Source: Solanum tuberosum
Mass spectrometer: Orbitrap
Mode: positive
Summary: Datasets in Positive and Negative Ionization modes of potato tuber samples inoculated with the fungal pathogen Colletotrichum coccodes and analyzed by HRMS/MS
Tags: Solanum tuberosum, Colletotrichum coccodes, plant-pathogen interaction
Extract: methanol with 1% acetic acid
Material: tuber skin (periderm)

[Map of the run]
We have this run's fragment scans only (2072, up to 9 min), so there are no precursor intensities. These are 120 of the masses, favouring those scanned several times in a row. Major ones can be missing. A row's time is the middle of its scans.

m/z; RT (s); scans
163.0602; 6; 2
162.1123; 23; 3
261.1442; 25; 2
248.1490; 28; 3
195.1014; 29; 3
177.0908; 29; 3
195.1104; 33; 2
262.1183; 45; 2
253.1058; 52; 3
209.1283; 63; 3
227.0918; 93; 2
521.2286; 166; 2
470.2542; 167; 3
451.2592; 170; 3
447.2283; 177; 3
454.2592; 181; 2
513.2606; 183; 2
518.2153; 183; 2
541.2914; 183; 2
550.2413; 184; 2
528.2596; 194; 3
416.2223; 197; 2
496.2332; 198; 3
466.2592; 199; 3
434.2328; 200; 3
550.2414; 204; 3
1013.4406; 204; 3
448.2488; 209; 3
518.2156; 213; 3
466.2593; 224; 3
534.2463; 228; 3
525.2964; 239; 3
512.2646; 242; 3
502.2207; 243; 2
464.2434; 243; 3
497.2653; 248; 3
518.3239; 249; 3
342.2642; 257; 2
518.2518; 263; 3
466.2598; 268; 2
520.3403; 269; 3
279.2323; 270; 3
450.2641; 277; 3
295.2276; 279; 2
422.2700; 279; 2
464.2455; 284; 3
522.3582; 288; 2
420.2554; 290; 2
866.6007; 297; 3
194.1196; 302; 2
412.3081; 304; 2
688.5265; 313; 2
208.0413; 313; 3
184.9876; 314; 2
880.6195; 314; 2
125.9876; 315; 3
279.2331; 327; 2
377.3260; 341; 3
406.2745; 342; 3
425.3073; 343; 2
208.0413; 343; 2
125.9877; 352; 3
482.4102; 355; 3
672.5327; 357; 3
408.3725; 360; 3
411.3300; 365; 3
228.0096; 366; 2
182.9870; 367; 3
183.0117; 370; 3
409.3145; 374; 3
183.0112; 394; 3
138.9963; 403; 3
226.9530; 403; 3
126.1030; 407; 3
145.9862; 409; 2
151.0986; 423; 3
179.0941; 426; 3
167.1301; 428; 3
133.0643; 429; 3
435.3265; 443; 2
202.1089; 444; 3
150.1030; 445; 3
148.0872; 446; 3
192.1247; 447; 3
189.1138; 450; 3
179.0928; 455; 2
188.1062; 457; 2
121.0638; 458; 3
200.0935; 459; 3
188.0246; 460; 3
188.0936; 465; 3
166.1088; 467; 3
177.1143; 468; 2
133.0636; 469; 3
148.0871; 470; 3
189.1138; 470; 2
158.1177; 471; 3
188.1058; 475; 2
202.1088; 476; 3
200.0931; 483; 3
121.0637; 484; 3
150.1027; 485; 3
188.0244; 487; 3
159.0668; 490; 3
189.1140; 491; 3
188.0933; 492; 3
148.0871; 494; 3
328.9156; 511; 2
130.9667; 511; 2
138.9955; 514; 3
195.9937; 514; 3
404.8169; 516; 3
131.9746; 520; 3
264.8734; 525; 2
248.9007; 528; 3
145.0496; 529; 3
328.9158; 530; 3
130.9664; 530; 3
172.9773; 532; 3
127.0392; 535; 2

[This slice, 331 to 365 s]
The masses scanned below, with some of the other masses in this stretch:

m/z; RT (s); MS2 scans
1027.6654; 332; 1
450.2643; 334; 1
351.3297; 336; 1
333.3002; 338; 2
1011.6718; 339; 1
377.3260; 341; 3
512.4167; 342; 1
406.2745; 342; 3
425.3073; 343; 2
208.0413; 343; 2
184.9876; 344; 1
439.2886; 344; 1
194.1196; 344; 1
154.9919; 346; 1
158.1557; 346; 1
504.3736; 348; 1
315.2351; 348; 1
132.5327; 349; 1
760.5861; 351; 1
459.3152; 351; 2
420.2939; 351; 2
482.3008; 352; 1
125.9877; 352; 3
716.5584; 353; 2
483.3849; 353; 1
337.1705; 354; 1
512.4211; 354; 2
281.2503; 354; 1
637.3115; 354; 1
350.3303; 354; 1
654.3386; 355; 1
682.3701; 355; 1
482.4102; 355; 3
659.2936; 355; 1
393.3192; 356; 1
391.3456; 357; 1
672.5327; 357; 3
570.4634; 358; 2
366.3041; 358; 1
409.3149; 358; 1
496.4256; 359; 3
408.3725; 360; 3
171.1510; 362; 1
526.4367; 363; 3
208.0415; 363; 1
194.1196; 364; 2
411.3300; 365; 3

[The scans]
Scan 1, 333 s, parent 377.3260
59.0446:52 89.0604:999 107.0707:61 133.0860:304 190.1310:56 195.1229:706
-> C21H45O5+; most likely C21H44O5 as [M+H]+. No structure assigned. Class: Organooxygen compounds.
Possible structures for C21H44O5 [M+H]+ (probability):
  2-[2-[2-(2-tridecoxyethoxy)ethoxy]ethoxy]ethanol, CCCCCCCCCCCCCOCCOCCOCCOCCO (0.40)
  2-[2-[2-[2-(11-methyldodecoxy)ethoxy]ethoxy]ethoxy]ethanol, CC(C)CCCCCCCCCCOCCOCCOCCOCCO (0.03)
  not listed (0.57)
Peak formulas, by exact mass:
  107.0707 = C4H11O3+
  195.1229 = C8H19O5+

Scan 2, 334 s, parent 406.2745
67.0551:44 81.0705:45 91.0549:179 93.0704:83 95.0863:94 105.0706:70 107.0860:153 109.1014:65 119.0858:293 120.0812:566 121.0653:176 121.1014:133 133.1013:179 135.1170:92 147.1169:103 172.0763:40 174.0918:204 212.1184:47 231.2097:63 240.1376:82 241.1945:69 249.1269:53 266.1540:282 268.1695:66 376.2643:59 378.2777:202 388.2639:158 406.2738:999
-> Precursor ion composition C27H36NO2+; no structure assigned.
Peak formulas, by exact mass:
  67.0551 = C5H7+
  81.0705 = C6H9+
  91.0549 = C7H7+
  93.0704 = C7H9+
  95.0863 = C7H11+
  105.0706 = C8H9+
  107.0860 = C8H11+
  109.1014 = C8H13+
  119.0858 = C9H11+
  120.0812 = C8H10N+
  121.0653 = C8H9O+
  121.1014 = C9H13+
  133.1013 = C10H13+
  135.1170 = C10H15+
  147.1169 = C11H15+
  172.0763 = C11H10NO+
  174.0918 = C11H12NO+
  231.2097 = C17H27+
  240.1376 = C16H18NO+
  241.1945 = C18H25+
  249.1269 = C18H17O+
  266.1540 = C18H20NO+
  268.1695 = C18H22NO+
  376.2643 = C26H34NO+
  378.2777 = C26H36NO+
  388.2639 = C27H34NO+
  406.2738 = C27H36NO2+ (precursor)

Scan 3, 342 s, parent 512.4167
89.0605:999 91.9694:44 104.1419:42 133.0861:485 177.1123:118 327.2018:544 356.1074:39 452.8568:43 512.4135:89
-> C26H58NO8+; most likely C26H54O8 as [M+NH4]+. No structure assigned.
Peak formulas, by exact mass:
  89.0605 = C4H9O2+
  133.0861 = C6H13O3+
  177.1123 = C8H17O4+
  327.2018 = C14H31O8+
  512.4135 = C26H58NO8+ (precursor)

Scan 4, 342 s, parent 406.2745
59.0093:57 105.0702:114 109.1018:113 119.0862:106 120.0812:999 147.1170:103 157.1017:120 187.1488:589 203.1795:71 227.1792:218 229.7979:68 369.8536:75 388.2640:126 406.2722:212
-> Level 4: C27H36NO2+.
Peak formulas, by exact mass:
  105.0702 = C8H9+
  109.1018 = C8H13+
  119.0862 = C9H11+
  120.0812 = C8H10N+
  147.1170 = C11H15+
  157.1017 = C12H13+
  187.1488 = C14H19+
  203.1795 = C15H23+
  227.1792 = C17H23+
  388.2640 = C27H34NO+
  406.2722 = C27H36NO2+ (precursor)

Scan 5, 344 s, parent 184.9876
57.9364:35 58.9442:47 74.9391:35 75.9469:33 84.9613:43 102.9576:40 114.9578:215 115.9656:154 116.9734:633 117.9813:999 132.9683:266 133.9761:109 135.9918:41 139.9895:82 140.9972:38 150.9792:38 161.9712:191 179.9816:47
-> Likely inorganic or metal-containing ion.

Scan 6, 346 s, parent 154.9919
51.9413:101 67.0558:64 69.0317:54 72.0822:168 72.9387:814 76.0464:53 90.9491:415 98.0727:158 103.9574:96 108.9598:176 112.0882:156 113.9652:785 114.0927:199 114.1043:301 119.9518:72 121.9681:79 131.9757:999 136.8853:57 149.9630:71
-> Likely inorganic or metal-containing ion.

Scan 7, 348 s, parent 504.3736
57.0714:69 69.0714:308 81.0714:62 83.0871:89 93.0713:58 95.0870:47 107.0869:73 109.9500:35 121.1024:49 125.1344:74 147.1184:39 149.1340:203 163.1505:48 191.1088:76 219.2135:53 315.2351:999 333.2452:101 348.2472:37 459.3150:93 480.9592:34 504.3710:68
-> Best ion formula, uncertain: C30H50NO5+.
Peak formulas, by exact mass:
  93.0713 = C7H9+
  95.0870 = C7H11+
  107.0869 = C8H11+
  121.1024 = C9H13+
  149.1340 = C11H17+
  315.2351 = C21H31O2+
  333.2452 = C21H33O3+
  459.3150 = C28H43O5+
  504.3710 = C30H50NO5+ (precursor)

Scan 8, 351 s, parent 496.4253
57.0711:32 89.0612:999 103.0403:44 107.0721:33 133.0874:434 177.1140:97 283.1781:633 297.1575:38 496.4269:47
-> C26H58NO7+; most likely C26H54O7 as [M+NH4]+. No structure assigned.
Peak formulas, by exact mass:
  103.0403 = C4H7O3+
  283.1781 = C12H27O7+
  496.4269 = C26H58NO7+ (precursor)

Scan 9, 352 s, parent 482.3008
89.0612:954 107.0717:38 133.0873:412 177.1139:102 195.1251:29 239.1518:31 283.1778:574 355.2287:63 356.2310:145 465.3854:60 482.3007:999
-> Composition C22H44NO10+; not identified further.
Peak formulas, by exact mass:
  107.0717 = C4H11O3+
  133.0873 = C6H13O3+
  177.1139 = C8H17O4+
  283.1778 = C12H27O7+
  356.2310 = C15H34NO8+
  482.3007 = C22H44NO10+ (precursor)

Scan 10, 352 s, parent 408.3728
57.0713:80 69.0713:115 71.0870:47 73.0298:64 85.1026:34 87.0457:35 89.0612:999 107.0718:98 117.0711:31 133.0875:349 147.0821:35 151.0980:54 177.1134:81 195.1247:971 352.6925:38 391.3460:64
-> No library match. No formula scored well. By mass alone: 89.0612 C4H9O2+, 73.0298 C3H5O2+, 69.0713 C5H9+, 57.0713 C4H9+.

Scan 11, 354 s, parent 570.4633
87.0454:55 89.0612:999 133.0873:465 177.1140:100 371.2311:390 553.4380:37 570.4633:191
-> C29H64NO9+; most likely C29H60O9 as [M+NH4]+. No structure assigned.
Possible structures for C29H60O9 [M+NH4]+ (probability):
  CCCCCCCCCCCC(C)OCCOCCOCCOCCOCCOCCOCCOCCO (0.26)
  CCCCCCCCCCCCCOCCOCCOCCOCCOCCOCCOCCOCCO (0.14)
  CCCCCCCCCCC(CC)OCCOCCOCCOCCOCCOCCOCCOCCO (in silico) (0.04)
  CCCCCCC(CCCCCC)OCCOCCOCCOCCOCCOCCOCCOCCO (in silico) (0.03)
  not listed (0.53)
Peak formulas, by exact mass:
  87.0454 = C4H7O2+
  89.0612 = C4H9O2+
  133.0873 = C6H13O3+
  177.1140 = C8H17O4+
  371.2311 = C16H35O9+
  570.4633 = C29H64NO9+ (precursor)

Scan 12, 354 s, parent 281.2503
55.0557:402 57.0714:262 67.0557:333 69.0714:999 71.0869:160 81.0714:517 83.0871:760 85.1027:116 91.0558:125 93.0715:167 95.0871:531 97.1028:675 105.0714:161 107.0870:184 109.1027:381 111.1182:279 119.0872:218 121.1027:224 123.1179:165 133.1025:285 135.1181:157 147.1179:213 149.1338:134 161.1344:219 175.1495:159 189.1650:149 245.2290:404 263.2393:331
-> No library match. No formula scored well. Neutral losses: H2O to 263.2393, 2 H2O to 245.2290. By mass alone: 149.1338 C11H17+, 135.1181 C10H15+, 123.1179 C9H15+, 121.1027 C9H13+, 111.1182 C8H15+, 109.1027 C8H13+, 107.0870 C8H11+, 95.0871 C7H11+, 85.1027 C6H13+, 71.0869 C5H11+.

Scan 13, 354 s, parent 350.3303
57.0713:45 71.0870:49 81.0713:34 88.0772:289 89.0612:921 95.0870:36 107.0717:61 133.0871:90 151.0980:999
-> Composition C19H44NO4+; not identified further.
Peak formulas, by exact mass:
  107.0717 = C4H11O3+
  151.0980 = C6H15O4+

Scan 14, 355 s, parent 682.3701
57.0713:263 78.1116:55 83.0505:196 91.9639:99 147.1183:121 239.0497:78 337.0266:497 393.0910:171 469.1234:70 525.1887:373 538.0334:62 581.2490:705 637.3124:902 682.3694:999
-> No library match. No formula scored well. Neutral losses: C2H7N to 637.3124. By mass alone: 147.1183 C11H15+, 83.0505 C5H7O+.

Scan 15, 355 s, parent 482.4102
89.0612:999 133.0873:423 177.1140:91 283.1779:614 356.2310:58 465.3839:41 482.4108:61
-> C25H56NO7+; most likely C25H52O7 as [M+NH4]+. No structure assigned.
Possible structures for C25H52O7 [M+NH4]+ (probability):
  CCCCCCCCCCCCCOCCOCCOCCOCCOCCOCCO (0.28)
  CCCCCCCCCCCC(C)OCCOCCOCCOCCOCCOCCO (in silico) (0.06)
  not listed (0.66)
Peak formulas, by exact mass:
  283.1779 = C12H27O7+
  482.4108 = C25H56NO7+ (precursor)

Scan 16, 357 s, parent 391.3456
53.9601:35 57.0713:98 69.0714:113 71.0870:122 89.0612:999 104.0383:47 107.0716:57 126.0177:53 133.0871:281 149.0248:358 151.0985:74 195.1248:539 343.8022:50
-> Tentatively 2-[2-[2-(2-tetradecoxyethoxy)ethoxy]ethoxy]ethanol, CCCCCCCCCCCCCCOCCOCCOCCOCCO or a related isomer (C22H46O5, [M+H]+). Class: Organooxygen compounds.
Peak formulas, by exact mass:
  71.0870 = C5H11+
  107.0716 = C4H11O3+
  195.1248 = C8H19O5+

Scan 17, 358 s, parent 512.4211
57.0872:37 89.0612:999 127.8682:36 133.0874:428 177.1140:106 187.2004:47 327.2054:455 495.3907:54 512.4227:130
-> C26H58NO8+; most likely C26H54O8 as [M+NH4]+. No structure assigned. Class: Organooxygen compounds.
Peak formulas, by exact mass:
  89.0612 = C4H9O2+
  133.0874 = C6H13O3+
  177.1140 = C8H17O4+
  495.3907 = C26H55O8+
  512.4227 = C26H58NO8+ (precursor)

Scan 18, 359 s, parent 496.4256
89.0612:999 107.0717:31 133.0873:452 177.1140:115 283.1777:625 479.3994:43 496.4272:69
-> C26H58NO7+; most likely C26H54O7 as [M+NH4]+. No structure assigned.
Peak formulas, by exact mass:
  283.1777 = C12H27O7+
  496.4272 = C26H58NO7+ (precursor)

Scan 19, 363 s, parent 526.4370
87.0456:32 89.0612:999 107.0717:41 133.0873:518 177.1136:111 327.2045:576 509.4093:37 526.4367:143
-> C27H60NO8+; most likely C27H56O8 as [M+NH4]+. No structure assigned. Class: Organooxygen compounds.
Possible structures for C27H56O8 [M+NH4]+ (probability):
  CCCCCCCCCCCCCOCCOCCOCCOCCOCCOCCOCCO (0.19)
  CCCCCCCCCCCC(C)OCCOCCOCCOCCOCCOCCOCCO (in silico) (0.10)
  not listed (0.71)
Peak formulas, by exact mass:
  107.0717 = C4H11O3+
  327.2045 = C14H31O8+
  526.4367 = C27H60NO8+ (precursor)

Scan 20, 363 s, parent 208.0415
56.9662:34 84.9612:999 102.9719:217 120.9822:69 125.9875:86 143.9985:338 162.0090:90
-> Likely calcium adduct ion: CaC7H10N3O2+.

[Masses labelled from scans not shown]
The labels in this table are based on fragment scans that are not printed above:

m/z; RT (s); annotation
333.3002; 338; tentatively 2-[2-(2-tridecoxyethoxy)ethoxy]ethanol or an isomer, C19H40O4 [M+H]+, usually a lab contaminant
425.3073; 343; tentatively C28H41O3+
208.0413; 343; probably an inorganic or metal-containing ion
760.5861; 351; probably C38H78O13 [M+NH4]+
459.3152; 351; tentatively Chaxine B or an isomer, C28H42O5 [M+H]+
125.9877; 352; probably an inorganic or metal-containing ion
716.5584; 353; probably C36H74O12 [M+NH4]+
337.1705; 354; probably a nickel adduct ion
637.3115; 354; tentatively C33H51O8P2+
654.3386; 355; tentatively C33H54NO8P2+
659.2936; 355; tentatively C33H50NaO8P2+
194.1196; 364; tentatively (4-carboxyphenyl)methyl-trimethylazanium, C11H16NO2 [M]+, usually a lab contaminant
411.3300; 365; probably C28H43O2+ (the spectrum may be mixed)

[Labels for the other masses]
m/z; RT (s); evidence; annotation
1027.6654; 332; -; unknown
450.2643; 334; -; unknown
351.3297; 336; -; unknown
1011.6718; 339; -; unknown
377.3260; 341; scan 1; probably C21H44O5 [M+H]+
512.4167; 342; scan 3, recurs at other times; probably C26H54O8 [M+NH4]+ (perhaps background, or a peak's tail)
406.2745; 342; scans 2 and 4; C27H36NO2+
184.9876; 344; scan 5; probably an inorganic or metal-containing ion
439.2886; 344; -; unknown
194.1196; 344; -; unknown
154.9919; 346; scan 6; probably an inorganic or metal-containing ion
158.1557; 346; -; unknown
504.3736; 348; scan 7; tentatively C30H50NO5+
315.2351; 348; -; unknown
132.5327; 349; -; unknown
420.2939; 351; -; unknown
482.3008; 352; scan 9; C22H44NO10+
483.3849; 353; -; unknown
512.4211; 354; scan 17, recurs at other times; probably C26H54O8 [M+NH4]+ (perhaps background, or a peak's tail)
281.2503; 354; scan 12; unknown
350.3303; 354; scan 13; C19H44NO4+
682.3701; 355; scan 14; unknown
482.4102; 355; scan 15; probably C25H52O7 [M+NH4]+
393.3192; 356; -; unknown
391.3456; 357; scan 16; tentatively 2-[2-[2-(2-tetradecoxyethoxy)ethoxy]ethoxy]ethanol or an isomer, C22H46O5 [M+H]+, usually a lab contaminant
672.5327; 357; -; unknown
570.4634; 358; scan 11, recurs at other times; probably C29H60O9 [M+NH4]+ (perhaps background, or a peak's tail)
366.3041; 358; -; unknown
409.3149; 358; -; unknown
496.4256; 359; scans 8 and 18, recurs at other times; probably C26H54O7 [M+NH4]+ (perhaps background, or a peak's tail)
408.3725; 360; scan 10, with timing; probably [M+NH4]+ of the molecule that gives 391.3456 (C22H46O5), usually a lab contaminant
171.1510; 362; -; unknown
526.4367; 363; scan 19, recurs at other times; probably C27H56O8 [M+NH4]+ (perhaps background, or a peak's tail)
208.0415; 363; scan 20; probably a calcium adduct ion

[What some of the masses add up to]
- At 357 s, 2 masses probably come from one molecule, tentatively 2-[2-[2-(2-tetradecoxyethoxy)ethoxy]ethoxy]ethanol or an isomer (C22H46O5), usually a lab contaminant: 391.3456 [M+H]+ and 408.3725 [M+NH4]+.